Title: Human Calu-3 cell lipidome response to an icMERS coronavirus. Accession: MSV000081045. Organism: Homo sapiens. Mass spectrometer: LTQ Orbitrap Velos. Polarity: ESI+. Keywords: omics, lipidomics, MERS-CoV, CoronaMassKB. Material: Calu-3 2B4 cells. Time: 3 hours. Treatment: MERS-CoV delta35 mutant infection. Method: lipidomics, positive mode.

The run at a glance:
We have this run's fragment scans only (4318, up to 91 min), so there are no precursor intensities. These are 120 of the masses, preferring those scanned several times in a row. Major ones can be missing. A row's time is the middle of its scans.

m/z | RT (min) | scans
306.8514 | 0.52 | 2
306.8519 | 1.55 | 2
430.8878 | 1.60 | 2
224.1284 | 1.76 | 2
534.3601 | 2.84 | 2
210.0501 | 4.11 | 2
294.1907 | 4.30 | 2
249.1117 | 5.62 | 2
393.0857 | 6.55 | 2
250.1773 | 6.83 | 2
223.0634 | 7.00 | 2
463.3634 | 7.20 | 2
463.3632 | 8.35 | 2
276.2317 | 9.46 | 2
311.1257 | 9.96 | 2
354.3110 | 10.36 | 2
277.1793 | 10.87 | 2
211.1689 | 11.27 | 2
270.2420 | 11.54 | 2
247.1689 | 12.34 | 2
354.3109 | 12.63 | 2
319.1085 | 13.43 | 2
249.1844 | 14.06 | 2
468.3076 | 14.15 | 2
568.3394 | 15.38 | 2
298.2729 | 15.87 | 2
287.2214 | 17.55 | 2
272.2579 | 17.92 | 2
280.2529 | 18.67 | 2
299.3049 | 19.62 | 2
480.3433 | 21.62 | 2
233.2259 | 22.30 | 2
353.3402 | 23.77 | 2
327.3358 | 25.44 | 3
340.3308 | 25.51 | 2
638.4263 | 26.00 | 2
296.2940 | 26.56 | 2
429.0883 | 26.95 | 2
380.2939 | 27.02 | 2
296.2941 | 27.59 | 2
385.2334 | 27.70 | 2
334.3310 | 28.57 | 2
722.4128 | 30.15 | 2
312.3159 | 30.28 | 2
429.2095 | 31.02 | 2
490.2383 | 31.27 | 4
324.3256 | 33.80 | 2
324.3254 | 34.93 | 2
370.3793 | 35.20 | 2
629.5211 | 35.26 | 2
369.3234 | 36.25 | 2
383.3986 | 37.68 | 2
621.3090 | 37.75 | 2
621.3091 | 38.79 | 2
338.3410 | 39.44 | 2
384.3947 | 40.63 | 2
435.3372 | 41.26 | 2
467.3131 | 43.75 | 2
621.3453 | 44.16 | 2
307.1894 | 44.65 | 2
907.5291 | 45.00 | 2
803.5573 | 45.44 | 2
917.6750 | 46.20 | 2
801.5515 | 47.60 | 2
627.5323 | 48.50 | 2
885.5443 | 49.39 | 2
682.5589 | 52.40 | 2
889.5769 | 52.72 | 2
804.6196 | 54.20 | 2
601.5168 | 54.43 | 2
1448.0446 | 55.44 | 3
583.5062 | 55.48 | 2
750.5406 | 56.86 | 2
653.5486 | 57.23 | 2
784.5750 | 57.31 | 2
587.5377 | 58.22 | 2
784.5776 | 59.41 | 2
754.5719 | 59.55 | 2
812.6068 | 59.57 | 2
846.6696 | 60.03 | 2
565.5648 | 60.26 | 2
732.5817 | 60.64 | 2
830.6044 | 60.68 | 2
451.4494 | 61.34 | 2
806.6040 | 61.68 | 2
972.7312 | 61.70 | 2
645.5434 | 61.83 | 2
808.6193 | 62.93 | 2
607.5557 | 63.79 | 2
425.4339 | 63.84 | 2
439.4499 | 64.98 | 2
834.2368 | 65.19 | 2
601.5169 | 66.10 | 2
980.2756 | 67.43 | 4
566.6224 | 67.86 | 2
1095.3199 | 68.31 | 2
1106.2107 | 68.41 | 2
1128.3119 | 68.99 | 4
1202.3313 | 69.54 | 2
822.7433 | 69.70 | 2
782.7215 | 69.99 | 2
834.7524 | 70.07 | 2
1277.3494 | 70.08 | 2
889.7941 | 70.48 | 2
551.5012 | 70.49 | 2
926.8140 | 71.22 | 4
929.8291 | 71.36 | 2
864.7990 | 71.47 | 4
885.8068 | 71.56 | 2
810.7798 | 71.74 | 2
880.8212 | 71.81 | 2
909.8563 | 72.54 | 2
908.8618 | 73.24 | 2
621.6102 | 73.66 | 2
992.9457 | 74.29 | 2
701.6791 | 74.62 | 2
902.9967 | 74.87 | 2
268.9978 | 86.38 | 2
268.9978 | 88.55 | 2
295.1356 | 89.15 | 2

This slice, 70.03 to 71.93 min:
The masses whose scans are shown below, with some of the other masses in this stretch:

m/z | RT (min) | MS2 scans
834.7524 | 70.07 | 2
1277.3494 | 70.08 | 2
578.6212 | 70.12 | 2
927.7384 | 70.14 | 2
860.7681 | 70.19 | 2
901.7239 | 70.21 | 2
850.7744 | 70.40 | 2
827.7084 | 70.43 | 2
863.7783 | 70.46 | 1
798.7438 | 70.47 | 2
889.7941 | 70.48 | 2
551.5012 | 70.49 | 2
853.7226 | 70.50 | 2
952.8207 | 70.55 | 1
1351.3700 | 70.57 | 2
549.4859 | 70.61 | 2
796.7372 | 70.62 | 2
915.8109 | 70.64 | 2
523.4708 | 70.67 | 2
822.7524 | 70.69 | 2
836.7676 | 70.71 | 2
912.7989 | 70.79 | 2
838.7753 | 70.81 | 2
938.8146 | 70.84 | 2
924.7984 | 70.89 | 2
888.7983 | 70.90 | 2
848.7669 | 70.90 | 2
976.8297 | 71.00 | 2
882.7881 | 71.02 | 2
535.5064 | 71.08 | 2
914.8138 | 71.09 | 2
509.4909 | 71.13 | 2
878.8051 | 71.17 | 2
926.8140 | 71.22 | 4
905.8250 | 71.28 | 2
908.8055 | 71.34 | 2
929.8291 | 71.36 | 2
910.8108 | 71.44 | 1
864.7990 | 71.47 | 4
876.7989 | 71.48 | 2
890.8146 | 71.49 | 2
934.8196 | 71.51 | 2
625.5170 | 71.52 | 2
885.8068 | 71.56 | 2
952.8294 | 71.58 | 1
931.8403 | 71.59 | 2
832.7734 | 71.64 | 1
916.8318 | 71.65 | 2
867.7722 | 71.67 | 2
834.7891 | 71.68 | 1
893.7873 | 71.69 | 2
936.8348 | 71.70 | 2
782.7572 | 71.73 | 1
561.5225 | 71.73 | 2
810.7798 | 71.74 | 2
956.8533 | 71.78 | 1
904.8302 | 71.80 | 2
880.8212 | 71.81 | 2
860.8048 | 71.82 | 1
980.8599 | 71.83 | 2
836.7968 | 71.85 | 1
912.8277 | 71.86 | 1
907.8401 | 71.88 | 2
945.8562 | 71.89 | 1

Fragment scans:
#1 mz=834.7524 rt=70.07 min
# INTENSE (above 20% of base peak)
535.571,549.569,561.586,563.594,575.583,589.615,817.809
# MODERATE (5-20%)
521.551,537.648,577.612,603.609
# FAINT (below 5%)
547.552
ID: Best ion formula, uncertain: C52H100NO6+.

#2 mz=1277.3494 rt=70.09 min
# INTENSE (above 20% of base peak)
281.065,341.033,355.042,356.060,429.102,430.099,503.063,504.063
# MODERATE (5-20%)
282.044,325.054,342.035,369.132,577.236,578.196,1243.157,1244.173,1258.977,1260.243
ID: Likely siloxane background ion. A better scan would help confirm this. (p = 0.93)

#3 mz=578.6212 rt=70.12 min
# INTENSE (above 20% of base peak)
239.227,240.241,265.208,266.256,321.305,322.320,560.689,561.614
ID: Composition C39H80NO+; not identified further. A better scan would help confirm this.

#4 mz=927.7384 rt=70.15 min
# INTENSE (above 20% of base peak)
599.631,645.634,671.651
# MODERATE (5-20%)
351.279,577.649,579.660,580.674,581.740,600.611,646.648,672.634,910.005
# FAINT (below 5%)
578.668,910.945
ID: Composition C59H100NaO6+; not identified further. A better scan would help confirm this.

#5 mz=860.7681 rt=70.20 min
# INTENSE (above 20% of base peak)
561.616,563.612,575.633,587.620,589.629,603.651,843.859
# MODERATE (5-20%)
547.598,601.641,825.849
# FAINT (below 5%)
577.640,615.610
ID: Composition C54H102NO6+; not identified further. A better scan would help confirm this.

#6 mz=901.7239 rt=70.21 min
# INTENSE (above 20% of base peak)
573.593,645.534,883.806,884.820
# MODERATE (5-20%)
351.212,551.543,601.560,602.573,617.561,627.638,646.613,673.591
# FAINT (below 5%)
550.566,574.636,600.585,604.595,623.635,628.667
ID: Best ion formula, uncertain: C57H98NaO6+. A better scan would help confirm this.

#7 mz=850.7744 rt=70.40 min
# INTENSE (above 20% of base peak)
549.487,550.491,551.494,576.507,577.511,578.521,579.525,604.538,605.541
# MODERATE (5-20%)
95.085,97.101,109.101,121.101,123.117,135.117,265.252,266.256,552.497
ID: Best ion formula, uncertain: C53H102NO6+. What was isolated is the M+2 isotope of that ion.

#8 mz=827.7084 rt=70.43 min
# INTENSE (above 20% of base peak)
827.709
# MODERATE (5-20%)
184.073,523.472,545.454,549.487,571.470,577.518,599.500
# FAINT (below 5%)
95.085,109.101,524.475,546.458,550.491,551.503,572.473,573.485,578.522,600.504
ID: Low-mass fragments fit 109.101 C8H13+, 95.085 C7H11+. Formula: undetermined. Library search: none.

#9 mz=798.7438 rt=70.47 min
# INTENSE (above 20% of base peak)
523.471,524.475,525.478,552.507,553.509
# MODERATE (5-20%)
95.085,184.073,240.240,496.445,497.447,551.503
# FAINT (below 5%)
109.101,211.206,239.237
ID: Best ion formula, uncertain: C49H98NO6+. What was isolated is the M+2 isotope of that ion.

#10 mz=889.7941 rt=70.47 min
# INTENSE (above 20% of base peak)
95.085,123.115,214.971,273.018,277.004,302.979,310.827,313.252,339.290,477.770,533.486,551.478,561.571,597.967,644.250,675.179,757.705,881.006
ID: Best ion formula, uncertain: C55H105N2O6+. This ion alone may not settle the call.

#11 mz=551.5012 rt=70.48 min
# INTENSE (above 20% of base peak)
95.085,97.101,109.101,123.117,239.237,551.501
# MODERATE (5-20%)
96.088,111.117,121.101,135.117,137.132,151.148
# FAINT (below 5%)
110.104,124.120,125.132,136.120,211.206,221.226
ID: Best ion formula, uncertain: C35H67O4+. A better scan would help confirm this. (p = 0.83).
Peak assignments:
m/z 95.085 C7H11+
m/z 97.101 C7H13+
m/z 109.101 C8H13+
m/z 111.117 C8H15+
m/z 121.101 C9H13+
m/z 123.117 C9H15+
m/z 125.132 C9H17+
m/z 135.117 C10H15+
m/z 137.132 C10H17+
m/z 151.148 C11H19+
m/z 211.206 C14H27O+
m/z 221.226 C16H29+
m/z 239.237 C16H31O+
m/z 551.501 precursor

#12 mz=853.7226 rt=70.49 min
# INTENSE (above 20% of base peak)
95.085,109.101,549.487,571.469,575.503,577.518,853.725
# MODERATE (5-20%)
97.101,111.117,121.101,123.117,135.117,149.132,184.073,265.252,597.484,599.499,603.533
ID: Best ion formula, uncertain: C53H98NaO6+.
Peak assignments:
m/z 95.085 C7H11+
m/z 97.101 C7H13+
m/z 109.101 C8H13+
m/z 111.117 C8H15+
m/z 121.101 C9H13+
m/z 123.117 C9H15+
m/z 135.117 C10H15+
m/z 149.132 C11H17+
m/z 265.252 C18H33O+
m/z 549.487 C35H65O4+
m/z 575.503 C37H67O4+
m/z 577.518 C37H69O4+
m/z 597.484 C37H66NaO4+
m/z 599.499 C37H68NaO4+
m/z 853.725 precursor

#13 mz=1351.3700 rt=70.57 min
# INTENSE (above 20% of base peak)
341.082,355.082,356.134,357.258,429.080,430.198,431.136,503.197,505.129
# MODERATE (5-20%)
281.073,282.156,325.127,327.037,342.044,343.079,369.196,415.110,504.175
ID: Likely siloxane background ion. A better scan would help confirm this. (p = 0.93)

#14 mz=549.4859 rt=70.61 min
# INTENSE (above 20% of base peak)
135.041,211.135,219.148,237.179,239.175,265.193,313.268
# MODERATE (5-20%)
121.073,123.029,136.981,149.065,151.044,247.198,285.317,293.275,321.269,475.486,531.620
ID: Best ion formula, uncertain: C35H65O4+. A better scan would help confirm this.

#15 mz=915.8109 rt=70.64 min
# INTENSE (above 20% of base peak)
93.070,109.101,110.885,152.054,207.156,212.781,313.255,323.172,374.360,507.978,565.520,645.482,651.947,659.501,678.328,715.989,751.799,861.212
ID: Best ion formula, uncertain: C57H107N2O6+. This ion alone may not settle the call.

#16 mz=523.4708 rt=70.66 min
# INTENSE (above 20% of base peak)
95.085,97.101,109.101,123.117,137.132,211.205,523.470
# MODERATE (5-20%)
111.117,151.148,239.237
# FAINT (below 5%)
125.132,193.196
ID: Best ion formula, uncertain: C33H63O4+.
Peak assignments:
m/z 95.085 C7H11+
m/z 97.101 C7H13+
m/z 109.101 C8H13+
m/z 111.117 C8H15+
m/z 123.117 C9H15+
m/z 125.132 C9H17+
m/z 137.132 C10H17+
m/z 151.148 C11H19+
m/z 211.205 C14H27O+
m/z 239.237 C16H31O+
m/z 523.470 precursor

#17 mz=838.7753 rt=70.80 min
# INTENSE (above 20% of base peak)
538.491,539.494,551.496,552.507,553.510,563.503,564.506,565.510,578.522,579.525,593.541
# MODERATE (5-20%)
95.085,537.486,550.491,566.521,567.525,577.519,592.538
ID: Low-mass fragments fit 95.085 C7H11+. Formula: undetermined. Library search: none.

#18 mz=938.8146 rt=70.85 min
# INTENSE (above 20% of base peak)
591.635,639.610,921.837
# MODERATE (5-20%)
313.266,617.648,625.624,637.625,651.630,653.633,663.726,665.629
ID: Best ion formula, uncertain: C60H108NO6+.

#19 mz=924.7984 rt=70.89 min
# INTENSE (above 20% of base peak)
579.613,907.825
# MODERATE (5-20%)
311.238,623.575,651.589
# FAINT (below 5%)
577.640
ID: Best ion formula, uncertain: C59H106NO6+. A better scan would help confirm this.

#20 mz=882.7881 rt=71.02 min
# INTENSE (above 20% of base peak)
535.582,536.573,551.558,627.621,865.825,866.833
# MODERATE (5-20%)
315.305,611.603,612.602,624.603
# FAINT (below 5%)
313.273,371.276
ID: Best ion formula, uncertain: C57H104NO5+. A better scan would help confirm this.

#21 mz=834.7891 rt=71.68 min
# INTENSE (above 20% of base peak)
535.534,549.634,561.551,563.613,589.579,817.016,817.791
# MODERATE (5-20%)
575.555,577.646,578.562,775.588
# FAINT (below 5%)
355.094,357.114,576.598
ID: Best ion formula, uncertain: C53H104NO5+.

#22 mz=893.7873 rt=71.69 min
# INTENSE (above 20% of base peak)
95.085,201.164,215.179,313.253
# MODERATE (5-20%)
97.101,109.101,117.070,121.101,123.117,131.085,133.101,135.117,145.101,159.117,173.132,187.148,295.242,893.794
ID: Low-mass fragments fit 173.132 C13H17+, 159.117 C12H15+, 145.101 C11H13+, 135.117 C10H15+, 133.101 C10H13+, 131.085 C10H11+, 123.117 C9H15+, 121.101 C9H13+, 117.070 C9H9+, 109.101 C8H13+, 97.101 C7H13+, 95.085 C7H11+. Formula: undetermined. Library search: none.

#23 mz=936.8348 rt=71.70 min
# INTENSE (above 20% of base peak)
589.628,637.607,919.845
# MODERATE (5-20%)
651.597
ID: Best ion formula, uncertain: C61H110NO5+. A better scan would help confirm this. Much of the strong signal is not assigned to this ion.

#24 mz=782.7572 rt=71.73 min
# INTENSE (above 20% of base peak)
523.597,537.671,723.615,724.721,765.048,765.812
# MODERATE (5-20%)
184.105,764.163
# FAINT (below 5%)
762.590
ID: Composition C49H100NO5+; not identified further. A better scan would help confirm this. Much of the strong signal is not assigned to this ion.

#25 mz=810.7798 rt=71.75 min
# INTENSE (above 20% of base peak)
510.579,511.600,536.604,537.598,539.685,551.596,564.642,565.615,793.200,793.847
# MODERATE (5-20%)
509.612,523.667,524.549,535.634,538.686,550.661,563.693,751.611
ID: Best ion formula, uncertain: C51H102NO5+. What was isolated is the M+2 isotope of that ion.

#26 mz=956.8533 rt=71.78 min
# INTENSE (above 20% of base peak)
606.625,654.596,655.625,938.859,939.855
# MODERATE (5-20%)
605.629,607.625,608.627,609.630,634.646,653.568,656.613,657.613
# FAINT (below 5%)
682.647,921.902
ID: Best ion formula, uncertain: C61H112NO6+. What was isolated is the M+2 isotope of that ion.

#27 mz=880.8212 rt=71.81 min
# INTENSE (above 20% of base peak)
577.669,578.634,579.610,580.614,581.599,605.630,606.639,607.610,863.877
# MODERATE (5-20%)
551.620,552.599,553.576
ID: Best ion formula, uncertain: C55H108NO6+. What was isolated is the M+2 isotope of that ion.

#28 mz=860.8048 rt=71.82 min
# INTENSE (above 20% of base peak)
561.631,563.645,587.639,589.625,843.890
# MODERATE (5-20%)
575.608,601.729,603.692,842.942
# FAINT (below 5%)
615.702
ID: Best ion formula, uncertain: C55H106NO5+. A better scan would help confirm this.

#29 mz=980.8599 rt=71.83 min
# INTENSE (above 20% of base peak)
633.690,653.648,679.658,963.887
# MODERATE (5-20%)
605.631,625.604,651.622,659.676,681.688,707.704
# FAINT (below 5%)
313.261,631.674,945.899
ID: Best ion formula, uncertain: C63H114NO6+.

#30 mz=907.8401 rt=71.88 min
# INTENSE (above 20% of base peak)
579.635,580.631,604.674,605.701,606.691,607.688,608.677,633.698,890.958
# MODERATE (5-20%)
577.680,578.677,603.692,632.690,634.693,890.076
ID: Best ion formula, uncertain: C56H111N2O6+. This ion alone may not settle the call.

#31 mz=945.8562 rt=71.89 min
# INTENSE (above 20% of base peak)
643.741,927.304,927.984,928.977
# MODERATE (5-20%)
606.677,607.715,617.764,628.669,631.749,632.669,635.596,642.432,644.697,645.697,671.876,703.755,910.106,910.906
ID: Best ion formula, uncertain: C59H113N2O6+. This ion alone may not settle the call. Much of the strong signal is not assigned to this ion.

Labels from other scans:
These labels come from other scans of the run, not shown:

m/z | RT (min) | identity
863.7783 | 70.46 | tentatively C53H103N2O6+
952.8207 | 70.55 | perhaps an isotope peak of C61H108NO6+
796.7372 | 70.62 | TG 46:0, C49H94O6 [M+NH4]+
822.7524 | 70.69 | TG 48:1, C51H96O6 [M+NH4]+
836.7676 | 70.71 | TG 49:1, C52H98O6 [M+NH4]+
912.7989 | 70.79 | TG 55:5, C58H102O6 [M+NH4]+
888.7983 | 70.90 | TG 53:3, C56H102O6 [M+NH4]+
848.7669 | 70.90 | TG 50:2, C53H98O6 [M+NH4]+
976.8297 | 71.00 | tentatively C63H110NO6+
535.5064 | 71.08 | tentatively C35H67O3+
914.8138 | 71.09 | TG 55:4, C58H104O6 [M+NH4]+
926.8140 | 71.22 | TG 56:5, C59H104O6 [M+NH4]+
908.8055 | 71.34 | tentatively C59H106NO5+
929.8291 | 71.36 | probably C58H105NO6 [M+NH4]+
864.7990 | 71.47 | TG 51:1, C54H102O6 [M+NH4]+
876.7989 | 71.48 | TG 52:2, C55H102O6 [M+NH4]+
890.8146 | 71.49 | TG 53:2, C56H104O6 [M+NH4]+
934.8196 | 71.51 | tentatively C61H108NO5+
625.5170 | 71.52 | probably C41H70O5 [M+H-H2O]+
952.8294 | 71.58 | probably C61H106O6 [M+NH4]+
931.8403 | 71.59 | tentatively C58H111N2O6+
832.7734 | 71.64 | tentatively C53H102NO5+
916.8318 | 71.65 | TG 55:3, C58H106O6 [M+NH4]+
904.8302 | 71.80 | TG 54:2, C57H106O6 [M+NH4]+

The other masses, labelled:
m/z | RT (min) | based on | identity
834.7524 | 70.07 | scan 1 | tentatively C52H100NO6+
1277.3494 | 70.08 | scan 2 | probably a siloxane background ion
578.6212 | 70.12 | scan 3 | probably C39H80NO+
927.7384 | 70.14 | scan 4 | probably C59H100NaO6+
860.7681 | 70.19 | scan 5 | probably C54H102NO6+
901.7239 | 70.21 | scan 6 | tentatively C57H98NaO6+
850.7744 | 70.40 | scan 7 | perhaps an isotope peak of C53H102NO6+
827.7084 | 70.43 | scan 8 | unassigned
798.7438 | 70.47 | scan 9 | perhaps an isotope peak of C49H98NO6+
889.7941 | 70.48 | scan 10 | tentatively C55H105N2O6+
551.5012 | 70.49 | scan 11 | tentatively C35H67O4+
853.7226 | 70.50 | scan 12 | tentatively C53H98NaO6+
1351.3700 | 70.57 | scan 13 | probably a siloxane background ion
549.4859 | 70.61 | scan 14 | tentatively C35H65O4+
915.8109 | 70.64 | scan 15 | tentatively C57H107N2O6+
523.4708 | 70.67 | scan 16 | tentatively C33H63O4+
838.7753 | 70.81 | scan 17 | unassigned
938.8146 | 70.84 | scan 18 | tentatively C60H108NO6+
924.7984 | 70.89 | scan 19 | tentatively C59H106NO6+
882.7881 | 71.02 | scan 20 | tentatively C57H104NO5+
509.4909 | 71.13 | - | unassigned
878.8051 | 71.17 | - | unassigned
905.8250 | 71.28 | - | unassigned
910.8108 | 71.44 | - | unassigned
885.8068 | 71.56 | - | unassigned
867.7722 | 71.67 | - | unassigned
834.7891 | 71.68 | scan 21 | tentatively C53H104NO5+
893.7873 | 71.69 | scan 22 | unassigned
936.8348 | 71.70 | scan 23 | tentatively C61H110NO5+ (the spectrum may be mixed)
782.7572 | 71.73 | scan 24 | probably C49H100NO5+ (the spectrum may be mixed)
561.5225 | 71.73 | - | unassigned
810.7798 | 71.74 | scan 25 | perhaps an isotope peak of C51H102NO5+
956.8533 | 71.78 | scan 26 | perhaps an isotope peak of C61H112NO6+
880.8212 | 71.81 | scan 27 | perhaps an isotope peak of C55H108NO6+
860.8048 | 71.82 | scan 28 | tentatively C55H106NO5+
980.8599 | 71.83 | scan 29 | tentatively C63H114NO6+
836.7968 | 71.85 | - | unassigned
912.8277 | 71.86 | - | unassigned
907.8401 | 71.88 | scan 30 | tentatively C56H111N2O6+
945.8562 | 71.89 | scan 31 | tentatively C59H113N2O6+ (the spectrum may be mixed)